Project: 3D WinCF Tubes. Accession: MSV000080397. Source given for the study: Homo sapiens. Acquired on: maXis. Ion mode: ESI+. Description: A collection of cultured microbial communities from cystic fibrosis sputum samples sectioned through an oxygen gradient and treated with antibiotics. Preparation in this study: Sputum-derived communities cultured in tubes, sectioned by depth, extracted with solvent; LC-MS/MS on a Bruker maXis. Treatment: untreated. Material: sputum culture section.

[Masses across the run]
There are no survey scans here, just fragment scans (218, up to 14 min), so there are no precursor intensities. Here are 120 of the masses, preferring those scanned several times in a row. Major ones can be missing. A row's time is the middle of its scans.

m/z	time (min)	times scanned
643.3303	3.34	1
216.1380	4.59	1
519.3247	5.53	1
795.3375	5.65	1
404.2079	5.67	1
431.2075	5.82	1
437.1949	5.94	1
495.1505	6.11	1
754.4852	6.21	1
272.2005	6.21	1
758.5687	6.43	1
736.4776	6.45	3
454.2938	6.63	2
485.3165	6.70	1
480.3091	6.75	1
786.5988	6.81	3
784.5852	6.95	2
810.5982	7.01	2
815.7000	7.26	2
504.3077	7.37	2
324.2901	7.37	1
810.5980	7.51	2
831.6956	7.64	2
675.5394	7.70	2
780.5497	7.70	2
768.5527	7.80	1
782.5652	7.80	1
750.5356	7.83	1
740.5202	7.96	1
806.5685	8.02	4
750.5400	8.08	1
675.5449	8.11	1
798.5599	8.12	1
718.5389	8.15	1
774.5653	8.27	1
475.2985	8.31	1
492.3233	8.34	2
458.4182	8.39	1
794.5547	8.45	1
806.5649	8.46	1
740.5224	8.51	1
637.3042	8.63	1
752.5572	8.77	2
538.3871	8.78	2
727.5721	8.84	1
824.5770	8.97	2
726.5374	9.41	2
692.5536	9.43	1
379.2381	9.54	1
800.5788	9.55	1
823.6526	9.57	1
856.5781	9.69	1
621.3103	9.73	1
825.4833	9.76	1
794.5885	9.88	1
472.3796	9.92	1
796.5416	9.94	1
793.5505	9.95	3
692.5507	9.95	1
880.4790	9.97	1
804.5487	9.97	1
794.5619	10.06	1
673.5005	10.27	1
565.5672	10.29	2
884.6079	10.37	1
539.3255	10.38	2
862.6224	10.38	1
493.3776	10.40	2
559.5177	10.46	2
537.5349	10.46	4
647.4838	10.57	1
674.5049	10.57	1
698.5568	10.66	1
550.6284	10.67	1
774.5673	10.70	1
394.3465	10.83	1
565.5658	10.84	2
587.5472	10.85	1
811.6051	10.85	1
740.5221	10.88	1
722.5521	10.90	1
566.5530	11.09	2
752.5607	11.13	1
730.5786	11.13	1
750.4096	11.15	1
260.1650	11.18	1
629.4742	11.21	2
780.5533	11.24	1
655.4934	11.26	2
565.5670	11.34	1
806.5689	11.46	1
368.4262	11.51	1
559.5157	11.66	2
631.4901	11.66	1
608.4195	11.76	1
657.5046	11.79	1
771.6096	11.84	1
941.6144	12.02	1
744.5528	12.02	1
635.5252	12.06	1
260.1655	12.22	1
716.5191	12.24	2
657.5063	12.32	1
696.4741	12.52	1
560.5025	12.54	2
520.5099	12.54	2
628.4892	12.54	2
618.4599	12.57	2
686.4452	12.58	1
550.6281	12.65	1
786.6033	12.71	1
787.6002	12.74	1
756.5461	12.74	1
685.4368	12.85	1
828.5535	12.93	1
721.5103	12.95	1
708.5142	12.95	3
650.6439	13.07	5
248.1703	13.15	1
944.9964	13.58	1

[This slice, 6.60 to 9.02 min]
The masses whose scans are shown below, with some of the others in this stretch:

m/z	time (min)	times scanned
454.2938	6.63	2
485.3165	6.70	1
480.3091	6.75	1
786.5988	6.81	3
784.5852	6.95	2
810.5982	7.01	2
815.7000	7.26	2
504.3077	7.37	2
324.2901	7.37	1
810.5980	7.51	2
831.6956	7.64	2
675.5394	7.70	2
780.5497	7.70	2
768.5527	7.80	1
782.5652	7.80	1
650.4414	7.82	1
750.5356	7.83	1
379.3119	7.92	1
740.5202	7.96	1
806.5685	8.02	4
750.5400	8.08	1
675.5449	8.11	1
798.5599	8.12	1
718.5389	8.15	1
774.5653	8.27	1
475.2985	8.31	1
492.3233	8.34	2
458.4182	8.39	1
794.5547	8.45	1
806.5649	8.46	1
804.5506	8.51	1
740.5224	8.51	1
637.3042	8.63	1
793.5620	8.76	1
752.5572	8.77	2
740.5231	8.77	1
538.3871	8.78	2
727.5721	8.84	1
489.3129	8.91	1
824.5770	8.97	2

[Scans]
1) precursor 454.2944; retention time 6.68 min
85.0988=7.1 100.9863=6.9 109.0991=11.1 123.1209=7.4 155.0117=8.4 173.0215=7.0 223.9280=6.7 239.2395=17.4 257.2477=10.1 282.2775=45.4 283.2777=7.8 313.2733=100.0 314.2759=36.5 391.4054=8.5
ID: The ion is C21H45NO7P+. Class: Glycerophospholipids.
Fragment ions: 313.2733: C19H37O3+ loss of C2H8NO4P; 282.2775: C18H36NO+ loss of C3H9O6P; 257.2477: C16H33O2+ loss of C5H12NO5P; 100.9863: C3HO4+

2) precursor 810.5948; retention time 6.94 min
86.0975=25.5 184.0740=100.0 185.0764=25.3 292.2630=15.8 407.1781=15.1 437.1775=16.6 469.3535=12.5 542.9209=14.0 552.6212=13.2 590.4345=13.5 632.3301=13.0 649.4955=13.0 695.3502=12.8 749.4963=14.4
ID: A weak lead: PC 38:4, C46H84NO8P, [M+H]+.
Fragment ions: 649.4955: C39H70O5P+ loss of C7H15NO3; 292.2630: C19H34NO+; 86.0975: C5H12N+

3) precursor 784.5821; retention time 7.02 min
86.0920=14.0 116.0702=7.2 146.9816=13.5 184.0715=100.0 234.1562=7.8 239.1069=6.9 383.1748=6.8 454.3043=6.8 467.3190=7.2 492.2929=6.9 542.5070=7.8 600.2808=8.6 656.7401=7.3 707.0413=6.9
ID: Likely the lipid PC 36:3 (C44H82NO8P, [M+H]+).
Fragment ions: 454.3043: C25H45NO4P+; 239.1069: C16H15O2+; 116.0702: C5H10NO2+

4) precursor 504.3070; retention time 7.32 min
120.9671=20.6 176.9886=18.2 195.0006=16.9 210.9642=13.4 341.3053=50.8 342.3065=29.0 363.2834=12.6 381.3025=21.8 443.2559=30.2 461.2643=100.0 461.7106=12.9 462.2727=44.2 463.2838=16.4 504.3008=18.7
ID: Best ion formula, uncertain: C23H48NNaO7P+. Class: Glycerophospholipids.
Fragment ions: 504.3008: precursor; 463.2838: C23H44O7P+; 461.2643: C21H43NaO7P+ loss of C2H5N; 363.2834: C21H40NaO3+ loss of C2H8NO4P; 341.3053: C21H41O3+ loss of C2H7NNaO4P; 195.0006: C3H9NaO6P+; 120.9671: C2H2O4P+

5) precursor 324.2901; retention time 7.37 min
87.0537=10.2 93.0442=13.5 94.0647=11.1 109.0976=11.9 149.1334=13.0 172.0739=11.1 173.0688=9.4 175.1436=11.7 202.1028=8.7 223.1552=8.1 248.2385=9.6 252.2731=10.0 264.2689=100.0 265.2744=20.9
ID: The ion is C20H38NO2+.
Fragment ions: 264.2689: C18H34N+ loss of C2H4O2; 248.2385: C17H30N+ loss of C3H8O2; 149.1334: C11H17+ loss of C9H21NO2; 94.0647: C6H8N+

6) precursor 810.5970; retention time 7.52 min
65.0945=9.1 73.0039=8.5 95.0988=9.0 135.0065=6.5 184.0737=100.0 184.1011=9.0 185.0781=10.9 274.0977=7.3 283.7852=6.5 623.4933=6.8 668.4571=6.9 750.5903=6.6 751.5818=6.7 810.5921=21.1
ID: Likely formula C46H84NO8P ([M+H]+, ion C46H85NO8P+). Class: Glycerophospholipids.
Fragment ions: 810.5921: precursor; 668.4571: C37H67NO7P+ loss of C9H18O; 623.4933: C34H72O7P+ loss of C12H13NO

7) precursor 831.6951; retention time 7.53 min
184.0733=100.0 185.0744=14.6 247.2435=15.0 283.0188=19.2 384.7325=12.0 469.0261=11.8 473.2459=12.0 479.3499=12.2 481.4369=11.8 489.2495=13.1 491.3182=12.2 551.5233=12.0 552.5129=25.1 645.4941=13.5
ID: Best ion formula, uncertain: C47H96N2O7P+. A better scan would help confirm this.
Fragment ions: 645.4941: C35H70N2O6P+ loss of C12H26O; 481.4369: C29H57N2O3+; 479.3499: C25H52O6P+

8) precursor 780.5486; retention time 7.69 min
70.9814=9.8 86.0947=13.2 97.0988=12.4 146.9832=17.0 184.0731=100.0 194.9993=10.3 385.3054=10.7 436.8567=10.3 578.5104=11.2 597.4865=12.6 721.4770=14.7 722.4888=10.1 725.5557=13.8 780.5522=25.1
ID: Best ion formula, uncertain: C44H79NO8P+.
Fragment ions: 780.5522: precursor; 721.4770: C41H70O8P+ loss of C3H9N; 578.5104: C36H68NO4+; 385.3054: C26H41O2+; 146.9832: C4H4O4P+

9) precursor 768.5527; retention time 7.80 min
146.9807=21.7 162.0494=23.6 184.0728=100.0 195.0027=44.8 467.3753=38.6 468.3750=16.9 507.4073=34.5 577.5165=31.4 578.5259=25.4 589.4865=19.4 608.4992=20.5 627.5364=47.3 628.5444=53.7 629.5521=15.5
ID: Best ion formula, uncertain: C43H79NO8P+. Class: Glycerophospholipids.
Fragment ions: 629.5521: C41H73O4+ loss of C2H6NO4P; 627.5364: C41H71O4+ loss of C2H8NO4P; 577.5165: C37H69O4+ loss of C6H10NO4P

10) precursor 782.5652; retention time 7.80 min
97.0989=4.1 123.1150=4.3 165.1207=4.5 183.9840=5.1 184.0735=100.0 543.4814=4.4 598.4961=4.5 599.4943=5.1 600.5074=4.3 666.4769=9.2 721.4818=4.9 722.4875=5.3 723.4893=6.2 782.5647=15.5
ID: Likely the lipid PC 36:4 (C44H80NO8P, [M+H]+).
Fragment ions: 782.5647: precursor; 723.4893: C41H72O8P+ loss of C3H9N; 123.1150: C9H15+

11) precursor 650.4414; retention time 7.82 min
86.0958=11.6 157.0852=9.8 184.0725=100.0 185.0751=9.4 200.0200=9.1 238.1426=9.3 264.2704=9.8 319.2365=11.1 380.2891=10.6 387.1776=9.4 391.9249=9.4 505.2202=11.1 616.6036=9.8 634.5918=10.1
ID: A weak lead: PC 25:1;O, C33H64NO9P, [M+H]+.
Fragment ions: 387.1776: C15H32O9P+; 380.2891: C19H43NO4P+; 319.2365: C17H36O3P+; 238.1426: C13H20NO3+; 200.0200: C7H6NO6+; 157.0852: C8H13O3+; 86.0958: C5H12N+

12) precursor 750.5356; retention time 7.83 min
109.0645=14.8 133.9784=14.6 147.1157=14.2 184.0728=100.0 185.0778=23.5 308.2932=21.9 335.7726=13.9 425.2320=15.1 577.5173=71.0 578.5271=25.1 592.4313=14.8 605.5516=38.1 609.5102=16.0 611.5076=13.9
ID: Formula: undetermined. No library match.

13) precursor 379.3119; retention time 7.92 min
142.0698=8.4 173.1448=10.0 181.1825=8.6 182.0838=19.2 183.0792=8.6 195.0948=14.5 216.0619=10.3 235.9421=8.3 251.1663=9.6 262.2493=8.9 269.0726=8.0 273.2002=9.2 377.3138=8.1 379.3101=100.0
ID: Best ion formula, uncertain: C24H40N2Na+. A better scan would help confirm this.

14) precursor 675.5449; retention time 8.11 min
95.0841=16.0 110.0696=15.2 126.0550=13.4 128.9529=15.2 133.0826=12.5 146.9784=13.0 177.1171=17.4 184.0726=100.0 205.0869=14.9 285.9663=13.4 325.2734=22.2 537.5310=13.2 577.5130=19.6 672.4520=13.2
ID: Likely the lipid SM 32:1;O2 (C37H75N2O6P, [M+H]+).

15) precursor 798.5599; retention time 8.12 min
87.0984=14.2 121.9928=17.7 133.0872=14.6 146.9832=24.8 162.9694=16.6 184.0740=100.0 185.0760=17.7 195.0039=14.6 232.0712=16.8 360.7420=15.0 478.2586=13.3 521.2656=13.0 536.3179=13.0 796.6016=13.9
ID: Best ion formula, uncertain: C44H81NO9P+. A better scan would help confirm this.
Fragment ions: 478.2586: C22H41NO8P+; 232.0712: C9H15NO4P+; 195.0039: C5H8O6P+; 146.9832: C4H4O4P+

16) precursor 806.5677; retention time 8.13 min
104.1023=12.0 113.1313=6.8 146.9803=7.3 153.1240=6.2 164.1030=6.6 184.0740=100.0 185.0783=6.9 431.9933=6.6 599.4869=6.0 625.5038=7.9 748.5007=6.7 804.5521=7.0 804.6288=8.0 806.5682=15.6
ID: Likely the lipid PC 38:6 (C46H80NO8P, [M+H]+).
Fragment ions: 806.5682: precursor; 113.1313: C8H17+

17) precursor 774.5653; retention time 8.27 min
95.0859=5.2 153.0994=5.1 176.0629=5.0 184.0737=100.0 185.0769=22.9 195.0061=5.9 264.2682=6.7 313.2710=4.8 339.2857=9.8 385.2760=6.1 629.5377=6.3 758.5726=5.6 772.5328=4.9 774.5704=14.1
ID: Likely formula C42H80NO9P ([M+H]+, ion C42H81NO9P+). Class: Glycerophospholipids.
Fragment ions: 774.5704: precursor; 339.2857: C21H39O3+; 313.2710: C19H37O3+; 264.2682: C18H34N+; 95.0859: C7H11+

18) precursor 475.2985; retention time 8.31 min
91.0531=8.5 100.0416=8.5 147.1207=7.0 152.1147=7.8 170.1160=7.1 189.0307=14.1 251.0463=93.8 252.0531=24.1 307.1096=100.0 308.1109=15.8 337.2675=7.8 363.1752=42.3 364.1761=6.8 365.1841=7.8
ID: [M+H]+ of C28H43O4P; best candidate, uncertain: bis(2,4-ditert-butylphenyl) hydrogen phosphate, CC(C)(C)c1ccc(OP(=O)(O)Oc2ccc(C(C)(C)C)cc2C(C)(C)C)c(C(C)(C)C)c1. Class: Organic phosphoric acids and derivatives.
Fragment ions: 365.1841: C20H30O4P+ loss of C8H14; 307.1096: C16H20O4P+ loss of C12H24; 189.0307: C7H10O4P+; 91.0531: C7H7+
Ranked candidates for C28H43O4P [M+H]+: bis(2,4-ditert-butylphenyl) hydrogen phosphate, CC(C)(C)c1ccc(OP(=O)(O)Oc2ccc(C(C)(C)C)cc2C(C)(C)C)c(C(C)(C)C)c1: 66%; other: 34%

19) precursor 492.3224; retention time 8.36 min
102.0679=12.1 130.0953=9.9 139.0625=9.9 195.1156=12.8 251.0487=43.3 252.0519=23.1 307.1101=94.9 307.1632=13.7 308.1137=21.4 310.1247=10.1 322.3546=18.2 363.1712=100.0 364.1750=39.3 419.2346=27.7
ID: Appears at about the same time as scan 18, and the two masses fit one molecule, C28H43O4P, as [M+H]+ there and [M+NH4]+ here. That would make the ion C28H47NO4P+.
Fragment ions: 419.2346: C24H36O4P+ loss of C4H11N; 363.1712: C20H28O4P+ loss of C8H19N; 307.1101: C16H20O4P+ loss of C12H27N; 195.1156: C15H15+

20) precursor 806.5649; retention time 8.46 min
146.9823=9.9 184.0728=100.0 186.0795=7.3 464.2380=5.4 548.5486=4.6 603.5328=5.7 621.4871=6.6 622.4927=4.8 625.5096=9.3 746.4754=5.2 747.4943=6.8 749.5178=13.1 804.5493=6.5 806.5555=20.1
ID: Likely the lipid PC 38:6 (C46H80NO8P, [M+H]+).
Fragment ions: 747.4943: C43H72O8P+ loss of C3H9N; 603.5328: C39H71O4+; 464.2380: C21H39NO8P+; 146.9823: C4H4O4P+

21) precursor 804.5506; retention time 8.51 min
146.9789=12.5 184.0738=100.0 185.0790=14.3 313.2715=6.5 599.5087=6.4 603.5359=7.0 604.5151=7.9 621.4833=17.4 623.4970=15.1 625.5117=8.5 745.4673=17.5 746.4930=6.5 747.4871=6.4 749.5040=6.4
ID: Likely the lipid PC 38:7 (C46H78NO8P, [M+H]+).
Fragment ions: 749.5040: C43H74O8P+ loss of C3H5N; 747.4871: C43H72O8P+ loss of C3H7N; 603.5359: C39H71O4+; 313.2715: C19H37O3+

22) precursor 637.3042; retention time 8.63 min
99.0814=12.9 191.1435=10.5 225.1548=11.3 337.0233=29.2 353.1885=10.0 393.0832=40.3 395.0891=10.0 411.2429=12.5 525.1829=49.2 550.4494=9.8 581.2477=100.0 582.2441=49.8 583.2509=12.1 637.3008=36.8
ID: By mass alone: 99.0814 C6H11O+. Formula: undetermined. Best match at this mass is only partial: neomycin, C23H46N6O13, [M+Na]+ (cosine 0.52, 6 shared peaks).

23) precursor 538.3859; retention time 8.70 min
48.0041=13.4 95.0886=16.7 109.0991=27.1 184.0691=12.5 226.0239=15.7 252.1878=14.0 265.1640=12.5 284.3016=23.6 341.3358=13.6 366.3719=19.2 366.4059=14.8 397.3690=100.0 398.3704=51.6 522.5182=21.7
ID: Best ion formula, uncertain: C27H57NO7P+.

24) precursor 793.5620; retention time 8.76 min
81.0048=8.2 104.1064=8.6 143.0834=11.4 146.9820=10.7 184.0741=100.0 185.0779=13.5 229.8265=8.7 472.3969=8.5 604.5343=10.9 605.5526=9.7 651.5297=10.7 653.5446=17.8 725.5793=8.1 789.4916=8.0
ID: By mass alone: 104.1064 C5H14NO+. Formula: undetermined. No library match.

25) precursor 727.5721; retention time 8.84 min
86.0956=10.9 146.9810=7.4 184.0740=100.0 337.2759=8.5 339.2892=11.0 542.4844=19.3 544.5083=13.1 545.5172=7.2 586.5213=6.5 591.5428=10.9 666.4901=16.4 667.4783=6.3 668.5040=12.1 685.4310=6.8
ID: A weak lead: SM 36:3;O2, C41H79N2O6P, [M+H]+.
Fragment ions: 668.5040: C38H71NO6P+ loss of C3H9N; 544.5083: C36H66NO2+ loss of C5H14NO4P; 86.0956: C5H12N+

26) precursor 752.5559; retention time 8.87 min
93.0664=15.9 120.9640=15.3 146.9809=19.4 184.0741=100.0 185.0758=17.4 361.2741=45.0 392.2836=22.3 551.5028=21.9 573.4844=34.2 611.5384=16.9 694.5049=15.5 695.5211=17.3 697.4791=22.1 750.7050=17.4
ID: Best ion formula, uncertain: C43H79NO7P+.
Fragment ions: 611.5384: C41H71O3+ loss of C2H8NO4P; 573.4844: C37H65O4+ loss of C6H14NO3P; 551.5028: C35H67O4+; 361.2741: C23H37O3+

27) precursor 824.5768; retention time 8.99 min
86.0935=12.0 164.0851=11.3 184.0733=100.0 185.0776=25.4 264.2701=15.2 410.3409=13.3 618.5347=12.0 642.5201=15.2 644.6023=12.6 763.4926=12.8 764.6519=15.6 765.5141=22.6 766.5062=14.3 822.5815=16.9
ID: A weak lead: PC 38:5;O, C46H82NO9P, [M+H]+.

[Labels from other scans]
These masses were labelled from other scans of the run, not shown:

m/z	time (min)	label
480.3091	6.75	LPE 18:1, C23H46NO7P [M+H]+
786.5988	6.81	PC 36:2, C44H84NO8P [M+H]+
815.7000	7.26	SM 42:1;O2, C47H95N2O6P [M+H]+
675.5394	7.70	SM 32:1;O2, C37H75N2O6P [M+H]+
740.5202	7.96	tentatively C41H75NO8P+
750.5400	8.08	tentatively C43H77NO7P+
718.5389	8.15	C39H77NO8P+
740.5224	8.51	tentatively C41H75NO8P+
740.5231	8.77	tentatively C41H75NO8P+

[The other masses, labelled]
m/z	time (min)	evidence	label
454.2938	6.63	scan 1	C21H45NO7P+
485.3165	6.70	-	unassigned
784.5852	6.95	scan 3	likely PC 36:3, C44H82NO8P [M+H]+
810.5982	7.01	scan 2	tentatively PC 38:4, C46H84NO8P [M+H]+
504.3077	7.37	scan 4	tentatively C23H48NNaO7P+
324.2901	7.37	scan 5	C20H38NO2+
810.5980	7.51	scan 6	probably C46H84NO8P [M+H]+
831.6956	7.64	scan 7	tentatively C47H96N2O7P+
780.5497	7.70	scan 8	tentatively C44H79NO8P+
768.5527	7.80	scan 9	tentatively C43H79NO8P+
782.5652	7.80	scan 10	likely PC 36:4, C44H80NO8P [M+H]+
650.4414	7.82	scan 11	tentatively PC 25:1;O, C33H64NO9P [M+H]+
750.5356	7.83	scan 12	unassigned
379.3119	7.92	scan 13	tentatively C24H40N2Na+
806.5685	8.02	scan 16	likely PC 38:6, C46H80NO8P [M+H]+
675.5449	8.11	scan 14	likely SM 32:1;O2, C37H75N2O6P [M+H]+
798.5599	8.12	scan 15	tentatively C44H81NO9P+
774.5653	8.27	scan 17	probably C42H80NO9P [M+H]+
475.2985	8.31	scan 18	tentatively bis(2,4-ditert-butylphenyl) hydrogen phosphate, C28H43O4P [M+H]+, usually a lab contaminant
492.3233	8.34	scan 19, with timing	probably [M+NH4]+ of the molecule that gives 475.2985 (C28H43O4P), usually a lab contaminant
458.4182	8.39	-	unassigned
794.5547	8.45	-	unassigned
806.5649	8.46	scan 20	likely PC 38:6, C46H80NO8P [M+H]+
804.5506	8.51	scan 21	likely PC 38:7, C46H78NO8P [M+H]+
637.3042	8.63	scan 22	unassigned
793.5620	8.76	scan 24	unassigned
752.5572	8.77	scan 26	tentatively C43H79NO7P+
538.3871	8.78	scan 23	tentatively C27H57NO7P+
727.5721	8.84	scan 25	tentatively SM 36:3;O2, C41H79N2O6P [M+H]+
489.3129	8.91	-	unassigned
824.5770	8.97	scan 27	tentatively PC 38:5;O, C46H82NO9P [M+H]+

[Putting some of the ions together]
- At 8.31 min, 2 masses probably come from one molecule, tentatively bis(2,4-ditert-butylphenyl) hydrogen phosphate (C28H43O4P), usually a lab contaminant: 475.2985 [M+H]+ and 492.3233 [M+NH4]+.